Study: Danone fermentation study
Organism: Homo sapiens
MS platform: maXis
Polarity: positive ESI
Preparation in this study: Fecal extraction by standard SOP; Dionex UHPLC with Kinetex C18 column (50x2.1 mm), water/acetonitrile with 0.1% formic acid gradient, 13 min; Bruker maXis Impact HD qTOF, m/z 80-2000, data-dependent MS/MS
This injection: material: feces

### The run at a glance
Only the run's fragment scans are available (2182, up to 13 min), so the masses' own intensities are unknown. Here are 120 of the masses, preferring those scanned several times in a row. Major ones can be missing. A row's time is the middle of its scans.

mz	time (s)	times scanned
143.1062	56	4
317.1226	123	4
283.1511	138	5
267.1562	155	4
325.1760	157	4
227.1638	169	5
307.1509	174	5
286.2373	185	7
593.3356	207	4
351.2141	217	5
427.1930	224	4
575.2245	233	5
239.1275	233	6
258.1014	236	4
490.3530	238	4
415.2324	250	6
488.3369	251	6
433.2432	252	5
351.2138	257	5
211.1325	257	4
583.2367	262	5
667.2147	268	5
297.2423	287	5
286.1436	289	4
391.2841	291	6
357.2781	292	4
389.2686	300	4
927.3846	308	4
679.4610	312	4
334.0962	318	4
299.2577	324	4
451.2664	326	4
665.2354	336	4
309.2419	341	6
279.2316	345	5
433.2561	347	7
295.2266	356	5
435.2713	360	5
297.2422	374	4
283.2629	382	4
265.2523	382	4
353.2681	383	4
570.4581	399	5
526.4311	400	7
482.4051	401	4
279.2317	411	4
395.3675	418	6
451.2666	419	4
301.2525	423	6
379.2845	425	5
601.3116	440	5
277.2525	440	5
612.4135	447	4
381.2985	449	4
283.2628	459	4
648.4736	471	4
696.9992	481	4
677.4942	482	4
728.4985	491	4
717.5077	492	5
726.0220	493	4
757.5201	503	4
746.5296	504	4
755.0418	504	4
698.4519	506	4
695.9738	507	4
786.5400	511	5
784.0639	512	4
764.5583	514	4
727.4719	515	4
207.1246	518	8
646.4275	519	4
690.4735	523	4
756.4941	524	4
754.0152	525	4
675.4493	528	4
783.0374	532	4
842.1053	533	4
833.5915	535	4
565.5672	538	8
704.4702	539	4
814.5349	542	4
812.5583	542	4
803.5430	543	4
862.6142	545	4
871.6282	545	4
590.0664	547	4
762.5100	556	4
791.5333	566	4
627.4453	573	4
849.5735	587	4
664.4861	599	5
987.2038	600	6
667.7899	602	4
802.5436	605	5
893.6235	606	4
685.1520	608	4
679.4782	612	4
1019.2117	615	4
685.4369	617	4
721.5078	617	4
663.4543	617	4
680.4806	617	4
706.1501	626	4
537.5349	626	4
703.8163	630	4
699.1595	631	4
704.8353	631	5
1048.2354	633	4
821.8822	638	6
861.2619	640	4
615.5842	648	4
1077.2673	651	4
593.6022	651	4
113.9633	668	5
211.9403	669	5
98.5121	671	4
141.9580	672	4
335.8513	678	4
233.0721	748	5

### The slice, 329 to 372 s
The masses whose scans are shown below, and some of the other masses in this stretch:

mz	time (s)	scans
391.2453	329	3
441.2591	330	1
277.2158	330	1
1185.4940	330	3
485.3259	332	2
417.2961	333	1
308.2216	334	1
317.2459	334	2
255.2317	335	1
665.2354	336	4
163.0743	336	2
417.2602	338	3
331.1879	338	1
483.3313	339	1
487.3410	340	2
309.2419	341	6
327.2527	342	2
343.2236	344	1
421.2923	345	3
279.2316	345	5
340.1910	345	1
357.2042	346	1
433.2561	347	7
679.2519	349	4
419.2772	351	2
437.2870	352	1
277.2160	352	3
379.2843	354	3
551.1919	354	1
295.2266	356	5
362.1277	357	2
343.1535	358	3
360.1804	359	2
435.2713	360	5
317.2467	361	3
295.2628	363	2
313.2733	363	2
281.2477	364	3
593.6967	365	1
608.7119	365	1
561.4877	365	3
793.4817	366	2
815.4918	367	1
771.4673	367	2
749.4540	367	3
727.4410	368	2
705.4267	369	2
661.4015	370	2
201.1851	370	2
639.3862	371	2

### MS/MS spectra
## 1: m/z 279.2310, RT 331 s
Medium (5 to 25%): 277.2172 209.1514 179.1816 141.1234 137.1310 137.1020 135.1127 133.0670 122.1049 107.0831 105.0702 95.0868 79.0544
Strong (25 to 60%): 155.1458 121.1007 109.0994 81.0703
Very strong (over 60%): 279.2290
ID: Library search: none. No formula scored well. Fragments with one fitting formula: 121.1007 C9H13+, 105.0702 C8H9+, 81.0703 C6H9+, 79.0544 C6H7+.

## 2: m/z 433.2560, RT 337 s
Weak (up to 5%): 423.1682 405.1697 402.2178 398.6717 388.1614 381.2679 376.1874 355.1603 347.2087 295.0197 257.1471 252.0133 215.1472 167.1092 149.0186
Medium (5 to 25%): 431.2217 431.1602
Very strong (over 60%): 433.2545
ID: Ion formula probably C23H38NaO6+. This scan alone may not settle the call.

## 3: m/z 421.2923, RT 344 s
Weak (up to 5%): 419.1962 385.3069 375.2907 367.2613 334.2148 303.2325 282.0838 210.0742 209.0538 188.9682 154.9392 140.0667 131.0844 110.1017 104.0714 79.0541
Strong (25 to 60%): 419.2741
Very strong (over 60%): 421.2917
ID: Ion formula probably C25H41O5+. This scan alone may not settle the call.

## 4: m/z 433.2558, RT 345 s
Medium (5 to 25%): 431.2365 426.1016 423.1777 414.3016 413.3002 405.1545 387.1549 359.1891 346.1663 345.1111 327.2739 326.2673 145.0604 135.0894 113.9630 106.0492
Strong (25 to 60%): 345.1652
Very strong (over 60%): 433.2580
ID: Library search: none. Ranked ion formulas (unconfirmed): C20H37N2O8+ 0.10. Fragments with one fitting formula: 145.0604 C5H9N2O3+, 106.0492 C3H8NO3+.

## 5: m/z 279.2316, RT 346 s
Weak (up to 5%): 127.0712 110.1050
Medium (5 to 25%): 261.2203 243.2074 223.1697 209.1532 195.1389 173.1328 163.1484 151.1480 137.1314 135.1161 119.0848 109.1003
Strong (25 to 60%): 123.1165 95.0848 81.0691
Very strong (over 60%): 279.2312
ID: Probably FA 18:3, C18H30O2, as [M+H]+. (p = 0.81).
Peak formulas, by exact mass:
  m/z 81.0691 C6H9+
  m/z 95.0848 C7H11+
  m/z 109.1003 C8H13+
  m/z 119.0848 C9H11+
  m/z 123.1165 C9H15+
  m/z 135.1161 C10H15+
  m/z 137.1314 C10H17+
  m/z 151.1480 C11H19+
  m/z 163.1484 C12H19+
  m/z 209.1532 C13H21O2+ (loss of C5H10)
  m/z 223.1697 C14H23O2+ (loss of C4H8)
  m/z 261.2203 C18H29O+ (loss of H2O)
  m/z 279.2312 precursor

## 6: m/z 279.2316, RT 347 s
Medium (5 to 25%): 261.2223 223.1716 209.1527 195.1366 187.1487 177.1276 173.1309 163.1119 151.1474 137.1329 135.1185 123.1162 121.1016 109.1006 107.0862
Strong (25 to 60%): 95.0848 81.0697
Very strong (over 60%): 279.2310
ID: Probably FA 18:3, C18H30O2, as [M+H]+. (p = 0.81).
Peak formulas, by exact mass:
  m/z 81.0697 C6H9+
  m/z 95.0848 C7H11+
  m/z 107.0862 C8H11+
  m/z 109.1006 C8H13+
  m/z 121.1016 C9H13+
  m/z 123.1162 C9H15+
  m/z 137.1329 C10H17+
  m/z 151.1474 C11H19+
  m/z 163.1119 C11H15O+
  m/z 177.1276 C12H17O+
  m/z 195.1366 C12H19O2+ (loss of C6H12)
  m/z 209.1527 C13H21O2+ (loss of C5H10)
  m/z 279.2310 precursor

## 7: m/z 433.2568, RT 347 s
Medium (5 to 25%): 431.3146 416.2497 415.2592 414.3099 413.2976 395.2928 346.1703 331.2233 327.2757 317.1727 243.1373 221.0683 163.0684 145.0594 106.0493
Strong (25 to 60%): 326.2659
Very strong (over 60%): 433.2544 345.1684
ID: Ion formula probably C23H38NaO6+. This scan alone may not settle the call.

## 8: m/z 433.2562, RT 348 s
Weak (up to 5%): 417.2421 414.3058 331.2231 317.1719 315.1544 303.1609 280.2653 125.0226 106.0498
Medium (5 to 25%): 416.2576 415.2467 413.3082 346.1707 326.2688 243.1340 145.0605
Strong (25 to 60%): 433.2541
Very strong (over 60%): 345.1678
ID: Ion formula probably C23H38NaO6+. This scan alone may not settle the call. (p = 0.77).
Peak formulas, by exact mass:
  m/z 243.1340 C14H20NaO2+
  m/z 331.2231 C19H32NaO3+
  m/z 345.1678 C18H26NaO5+ (loss of C5H12O)
  m/z 433.2541 precursor

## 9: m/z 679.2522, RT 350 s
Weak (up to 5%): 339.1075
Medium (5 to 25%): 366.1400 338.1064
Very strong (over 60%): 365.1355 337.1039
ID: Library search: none. Ranked ion formulas (unconfirmed): C26H44N2NaO17+ 0.11.

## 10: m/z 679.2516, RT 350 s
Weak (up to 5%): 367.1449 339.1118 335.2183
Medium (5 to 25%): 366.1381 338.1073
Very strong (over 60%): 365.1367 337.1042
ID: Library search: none. Ranked ion formulas (unconfirmed): C26H44N2NaO17+ 0.09.

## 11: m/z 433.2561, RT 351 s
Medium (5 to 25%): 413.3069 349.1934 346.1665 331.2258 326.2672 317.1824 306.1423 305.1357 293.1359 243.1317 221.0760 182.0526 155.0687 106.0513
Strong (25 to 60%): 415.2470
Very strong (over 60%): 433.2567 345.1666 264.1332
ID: Ion formula probably C23H38NaO6+. This scan alone may not settle the call. (p = 0.77).
Peak formulas, by exact mass:
  m/z 293.1359 C14H22NaO5+
  m/z 305.1357 C15H22NaO5+
  m/z 331.2258 C21H31O3+
  m/z 345.1666 C18H26NaO5+ (loss of C5H12O)
  m/z 433.2567 precursor

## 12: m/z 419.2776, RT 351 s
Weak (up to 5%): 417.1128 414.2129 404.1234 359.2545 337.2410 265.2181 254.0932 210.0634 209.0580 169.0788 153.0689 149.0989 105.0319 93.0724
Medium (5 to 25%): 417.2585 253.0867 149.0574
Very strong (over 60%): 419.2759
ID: Ion formula probably C25H39O5+. This scan alone may not settle the call.

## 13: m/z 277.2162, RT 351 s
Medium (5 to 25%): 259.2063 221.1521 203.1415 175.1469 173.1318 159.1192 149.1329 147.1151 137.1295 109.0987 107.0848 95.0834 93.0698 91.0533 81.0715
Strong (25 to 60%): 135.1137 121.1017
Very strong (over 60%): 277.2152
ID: The ion is C18H29O2+. (p = 1.00).
Peak formulas, by exact mass:
  m/z 91.0533 C7H7+
  m/z 93.0698 C7H9+
  m/z 107.0848 C8H11+
  m/z 121.1017 C9H13+
  m/z 149.1329 C11H17+
  m/z 173.1318 C13H17+
  m/z 175.1469 C13H19+
  m/z 203.1415 C14H19O+ (loss of C4H10O)
  m/z 221.1521 C14H21O2+ (loss of C4H8)
  m/z 277.2152 precursor

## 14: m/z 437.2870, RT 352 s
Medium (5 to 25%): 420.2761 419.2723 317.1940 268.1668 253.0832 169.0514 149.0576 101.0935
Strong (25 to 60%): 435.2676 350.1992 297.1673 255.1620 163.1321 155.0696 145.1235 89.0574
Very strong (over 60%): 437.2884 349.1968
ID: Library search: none. No formula scored well. Fragments with one fitting formula: 163.1321 C8H19O3+, 155.0696 C8H11O3+.

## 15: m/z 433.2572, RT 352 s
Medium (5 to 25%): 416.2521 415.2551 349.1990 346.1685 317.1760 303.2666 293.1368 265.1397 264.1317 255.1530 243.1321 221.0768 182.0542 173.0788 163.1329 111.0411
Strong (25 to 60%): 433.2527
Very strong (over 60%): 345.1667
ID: Ion formula probably C23H38NaO6+. This scan alone may not settle the call. (p = 0.74).
Peak formulas, by exact mass:
  m/z 111.0411 C4H8NaO2+
  m/z 163.1329 C8H19O3+
  m/z 173.0788 C6H14NaO4+
  m/z 265.1397 C13H22NaO4+
  m/z 293.1368 C16H21O5+
  m/z 303.2666 C21H35O+
  m/z 345.1667 C18H26NaO5+ (loss of C5H12O)
  m/z 416.2521 C23H37NaO5+•
  m/z 433.2527 precursor

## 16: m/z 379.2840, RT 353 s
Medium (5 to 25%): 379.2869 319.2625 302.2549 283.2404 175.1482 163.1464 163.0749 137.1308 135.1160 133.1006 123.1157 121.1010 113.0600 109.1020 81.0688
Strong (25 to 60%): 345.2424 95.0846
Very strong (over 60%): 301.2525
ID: The ion is C23H39O4+. (p = 0.95).
Peak formulas, by exact mass:
  m/z 81.0688 C6H9+
  m/z 95.0846 C7H11+
  m/z 113.0600 C6H9O2+
  m/z 121.1010 C9H13+
  m/z 123.1157 C9H15+
  m/z 133.1006 C10H13+
  m/z 135.1160 C10H15+
  m/z 163.0749 C10H11O2+
  m/z 175.1482 C13H19+
  m/z 283.2404 C21H31+
  m/z 301.2525 C21H33O+ (loss of C2H6O3)
  m/z 319.2625 C21H35O2+ (loss of C2H4O2)
  m/z 345.2424 C22H33O3+
  m/z 379.2869 precursor

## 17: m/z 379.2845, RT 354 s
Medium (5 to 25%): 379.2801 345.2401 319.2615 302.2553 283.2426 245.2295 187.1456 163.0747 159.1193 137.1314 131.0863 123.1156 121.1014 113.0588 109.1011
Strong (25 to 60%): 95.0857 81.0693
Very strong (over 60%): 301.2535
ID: Likely formula C23H38O4 ([M+H]+, ion C23H39O4+). (p = 0.74).
Peak formulas, by exact mass:
  m/z 81.0693 C6H9+
  m/z 95.0857 C7H11+
  m/z 109.1011 C8H13+
  m/z 113.0588 C6H9O2+
  m/z 121.1014 C9H13+
  m/z 123.1156 C9H15+
  m/z 137.1314 C10H17+
  m/z 163.0747 C10H11O2+
  m/z 283.2426 C21H31+
  m/z 319.2615 C21H35O2+ (loss of C2H4O2)
  m/z 345.2401 C22H33O3+
Possible structures for C23H38O4 [M+H]+ (probability):
  0.10 Persenone A, CCCCCC=CCC=CCCCCCC=CC(=O)CC(O)COC(C)=O
  0.90 not listed

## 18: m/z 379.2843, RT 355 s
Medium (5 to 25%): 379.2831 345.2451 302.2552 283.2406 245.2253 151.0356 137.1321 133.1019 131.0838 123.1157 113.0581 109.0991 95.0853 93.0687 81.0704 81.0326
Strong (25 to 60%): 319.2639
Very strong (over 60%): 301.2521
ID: Likely formula C23H38O4 ([M+H]+, ion C23H39O4+). (p = 0.74).
Peak formulas, by exact mass:
  m/z 81.0326 C5H5O+
  m/z 81.0704 C6H9+
  m/z 93.0687 C7H9+
  m/z 95.0853 C7H11+
  m/z 123.1157 C9H15+
  m/z 137.1321 C10H17+
  m/z 245.2253 C18H29+
  m/z 283.2406 C21H31+
  m/z 301.2521 C21H33O+ (loss of C2H6O3)
  m/z 379.2831 precursor
Possible structures for C23H38O4 [M+H]+ (probability):
  0.10 Persenone A, CCCCCC=CCC=CCCCCCC=CC(=O)CC(O)COC(C)=O
  0.90 not listed

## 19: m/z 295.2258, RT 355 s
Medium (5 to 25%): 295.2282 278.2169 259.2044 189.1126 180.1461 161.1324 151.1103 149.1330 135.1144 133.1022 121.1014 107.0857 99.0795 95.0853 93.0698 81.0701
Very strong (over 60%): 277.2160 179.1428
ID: Lipid FA 18:3;O (C18H30O3, [M+H]+), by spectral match.
Peak formulas, by exact mass:
  m/z 81.0701 C6H9+
  m/z 93.0698 C7H9+
  m/z 95.0853 C7H11+
  m/z 99.0795 C6H11O+
  m/z 107.0857 C8H11+
  m/z 121.1014 C9H13+
  m/z 149.1330 C11H17+
  m/z 161.1324 C12H17+
  m/z 179.1428 C12H19O+
  m/z 259.2044 C18H27O+ (loss of 2 H2O)
  m/z 277.2160 C18H29O2+ (loss of H2O)
  m/z 295.2282 precursor

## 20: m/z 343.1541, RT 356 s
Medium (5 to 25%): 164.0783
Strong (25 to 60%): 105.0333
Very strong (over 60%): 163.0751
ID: Likely Di(propylene glycol) dibenzoate, CC(COCC(C)OC(=O)c1ccccc1)OC(=O)c1ccccc1 or a close isomer (C20H22O5, [M+H]+). (p = 0.84).
Peak formulas, by exact mass:
  m/z 105.0333 C7H5O+
  m/z 163.0751 C10H11O2+
Possible structures for C20H22O5 [M+H]+ (probability):
  0.34 Di(propylene glycol) dibenzoate, CC(COCC(C)OC(=O)c1ccccc1)OC(=O)c1ccccc1
  0.11 2-(2-benzoyloxypropoxy)propyl benzoate, CC(COC(=O)c1ccccc1)OCC(C)OC(=O)c1ccccc1
  0.10 3-(3-benzoyloxypropoxy)propyl benzoate, O=C(OCCCOCCCOC(=O)c1ccccc1)c1ccccc1
  0.09 2-(1-benzoyloxypropan-2-yloxy)propyl benzoate, CC(COC(=O)c1ccccc1)OC(C)COC(=O)c1ccccc1
  0.36 not listed

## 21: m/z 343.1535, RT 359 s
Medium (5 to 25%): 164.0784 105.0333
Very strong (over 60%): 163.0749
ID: Likely Di(propylene glycol) dibenzoate, CC(COCC(C)OC(=O)c1ccccc1)OC(=O)c1ccccc1 or a close isomer (C20H22O5, [M+H]+). (p = 0.84).
Peak formulas, by exact mass:
  m/z 105.0333 C7H5O+
  m/z 163.0749 C10H11O2+
Possible structures for C20H22O5 [M+H]+ (probability):
  0.34 Di(propylene glycol) dibenzoate, CC(COCC(C)OC(=O)c1ccccc1)OC(=O)c1ccccc1
  0.11 2-(2-benzoyloxypropoxy)propyl benzoate, CC(COC(=O)c1ccccc1)OCC(C)OC(=O)c1ccccc1
  0.10 3-(3-benzoyloxypropoxy)propyl benzoate, O=C(OCCCOCCCOC(=O)c1ccccc1)c1ccccc1
  0.09 2-(1-benzoyloxypropan-2-yloxy)propyl benzoate, CC(COC(=O)c1ccccc1)OC(C)COC(=O)c1ccccc1
  0.36 not listed

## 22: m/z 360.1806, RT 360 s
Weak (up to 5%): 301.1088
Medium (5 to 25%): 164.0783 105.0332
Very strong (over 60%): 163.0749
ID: Tentatively Di(propylene glycol) dibenzoate, CC(COCC(C)OC(=O)c1ccccc1)OC(=O)c1ccccc1 (C20H22O5, [M+NH4]+). (p = 0.51).
Peak formulas, by exact mass:
  m/z 105.0332 C7H5O+
  m/z 163.0749 C10H11O2+
Possible structures for C20H22O5 [M+NH4]+ (probability):
  0.51 Di(propylene glycol) dibenzoate, CC(COCC(C)OC(=O)c1ccccc1)OC(=O)c1ccccc1
  0.14 2-(2-benzoyloxypropoxy)propyl benzoate, CC(COC(=O)c1ccccc1)OCC(C)OC(=O)c1ccccc1
  0.06 2-(1-benzoyloxypropan-2-yloxy)propyl benzoate, CC(COC(=O)c1ccccc1)OC(C)COC(=O)c1ccccc1
  0.04 3-(3-benzoyloxypropoxy)propyl benzoate, O=C(OCCCOCCCOC(=O)c1ccccc1)c1ccccc1
  0.25 not listed

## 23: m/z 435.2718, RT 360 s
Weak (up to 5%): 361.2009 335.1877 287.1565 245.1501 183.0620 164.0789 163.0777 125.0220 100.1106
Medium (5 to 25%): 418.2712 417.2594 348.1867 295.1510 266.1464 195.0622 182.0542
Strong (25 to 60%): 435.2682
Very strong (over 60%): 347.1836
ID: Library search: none. Ranked ion formulas (unconfirmed): C23H40NaO6+ 0.12. Precursor loses H2O to 417.2594.

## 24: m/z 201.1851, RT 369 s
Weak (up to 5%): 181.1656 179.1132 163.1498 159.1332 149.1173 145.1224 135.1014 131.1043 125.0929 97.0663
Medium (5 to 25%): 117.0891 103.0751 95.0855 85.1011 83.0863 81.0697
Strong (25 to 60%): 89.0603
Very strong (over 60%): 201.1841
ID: The ion is C12H25O2+. (p = 0.99).
Peak formulas, by exact mass:
  m/z 81.0697 C6H9+
  m/z 85.1011 C6H13+
  m/z 95.0855 C7H11+
  m/z 103.0751 C5H11O2+ (loss of C7H14)
  m/z 145.1224 C8H17O2+ (loss of C4H8)
  m/z 201.1841 precursor
Possible structures for C12H24O2 [M+H]+ (probability):
  0.26 Dodecanoic acid, CCCCCCCCCCCC(=O)O
  0.09 Methyl undecanoate, CCCCCCCCCCC(=O)OC
  0.06 Decyl acetate, CCCCCCCCCCOC(C)=O
  0.59 not listed

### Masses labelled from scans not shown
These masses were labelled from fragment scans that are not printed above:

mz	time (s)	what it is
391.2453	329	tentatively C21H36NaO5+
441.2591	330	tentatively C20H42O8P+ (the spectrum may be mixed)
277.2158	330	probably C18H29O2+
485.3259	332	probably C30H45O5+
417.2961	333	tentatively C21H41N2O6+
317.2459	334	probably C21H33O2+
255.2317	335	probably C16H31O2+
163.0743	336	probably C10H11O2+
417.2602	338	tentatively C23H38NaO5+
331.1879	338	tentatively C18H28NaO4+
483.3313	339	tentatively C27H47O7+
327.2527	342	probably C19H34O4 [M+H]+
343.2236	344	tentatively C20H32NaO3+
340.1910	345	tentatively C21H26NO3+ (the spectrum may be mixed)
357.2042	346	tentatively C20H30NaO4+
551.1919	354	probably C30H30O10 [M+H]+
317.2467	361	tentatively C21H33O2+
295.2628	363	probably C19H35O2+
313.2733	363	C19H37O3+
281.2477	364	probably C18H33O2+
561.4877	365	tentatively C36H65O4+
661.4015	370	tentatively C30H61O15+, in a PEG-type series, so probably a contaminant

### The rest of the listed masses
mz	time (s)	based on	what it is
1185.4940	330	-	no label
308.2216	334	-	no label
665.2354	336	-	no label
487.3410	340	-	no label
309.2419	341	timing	probably [M+H-H2O]+ of the molecule that gives 327.2527 (C19H34O4)
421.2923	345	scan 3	tentatively C25H41O5+
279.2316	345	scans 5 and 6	likely FA 18:3, C18H30O2 [M+H]+
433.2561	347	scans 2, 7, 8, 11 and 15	tentatively C23H38NaO6+
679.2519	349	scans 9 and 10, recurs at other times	no label (perhaps background, or a peak's tail)
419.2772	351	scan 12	tentatively C25H39O5+
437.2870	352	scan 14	no label
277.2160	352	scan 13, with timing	probably [M+H-H2O]+ of the molecule that gives 295.2266 (putatively FA 18:3;O)
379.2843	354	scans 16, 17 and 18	probably C23H38O4 [M+H]+
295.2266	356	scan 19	putatively FA 18:3;O, C18H30O3 [M+H]+
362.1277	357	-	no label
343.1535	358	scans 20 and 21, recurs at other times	likely Di(propylene glycol) dibenzoate or an isomer, C20H22O5 [M+H]+, usually a lab contaminant (perhaps background, or a peak's tail)
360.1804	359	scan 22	tentatively Di(propylene glycol) dibenzoate, C20H22O5 [M+NH4]+, usually a lab contaminant
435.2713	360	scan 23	no label
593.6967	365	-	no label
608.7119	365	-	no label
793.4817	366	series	likely a PEG-type polymer or detergent, one of a series 44.026 Da apart in neutral mass
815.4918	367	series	likely a PEG-type polymer or detergent, one of a series 44.026 Da apart in neutral mass
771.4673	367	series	likely a PEG-type polymer or detergent, one of a series 44.026 Da apart in neutral mass
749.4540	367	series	likely a PEG-type polymer or detergent, one of a series 44.026 Da apart in neutral mass
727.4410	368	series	likely a PEG-type polymer or detergent, one of a series 44.026 Da apart in neutral mass
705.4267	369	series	likely a PEG-type polymer or detergent, one of a series 44.026 Da apart in neutral mass
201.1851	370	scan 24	C12H25O2+
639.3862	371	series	likely a PEG-type polymer or detergent, one of a series 44.026 Da apart in neutral mass

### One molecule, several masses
- At 342 s, 2 masses probably come from one molecule, C19H34O4: 327.2527 [M+H]+ and 309.2419 [M+H-H2O]+.
- At 356 s, 2 masses probably come from one molecule, putatively FA 18:3;O (C18H30O3): 295.2266 [M+H]+ and 277.2160 [M+H-H2O]+.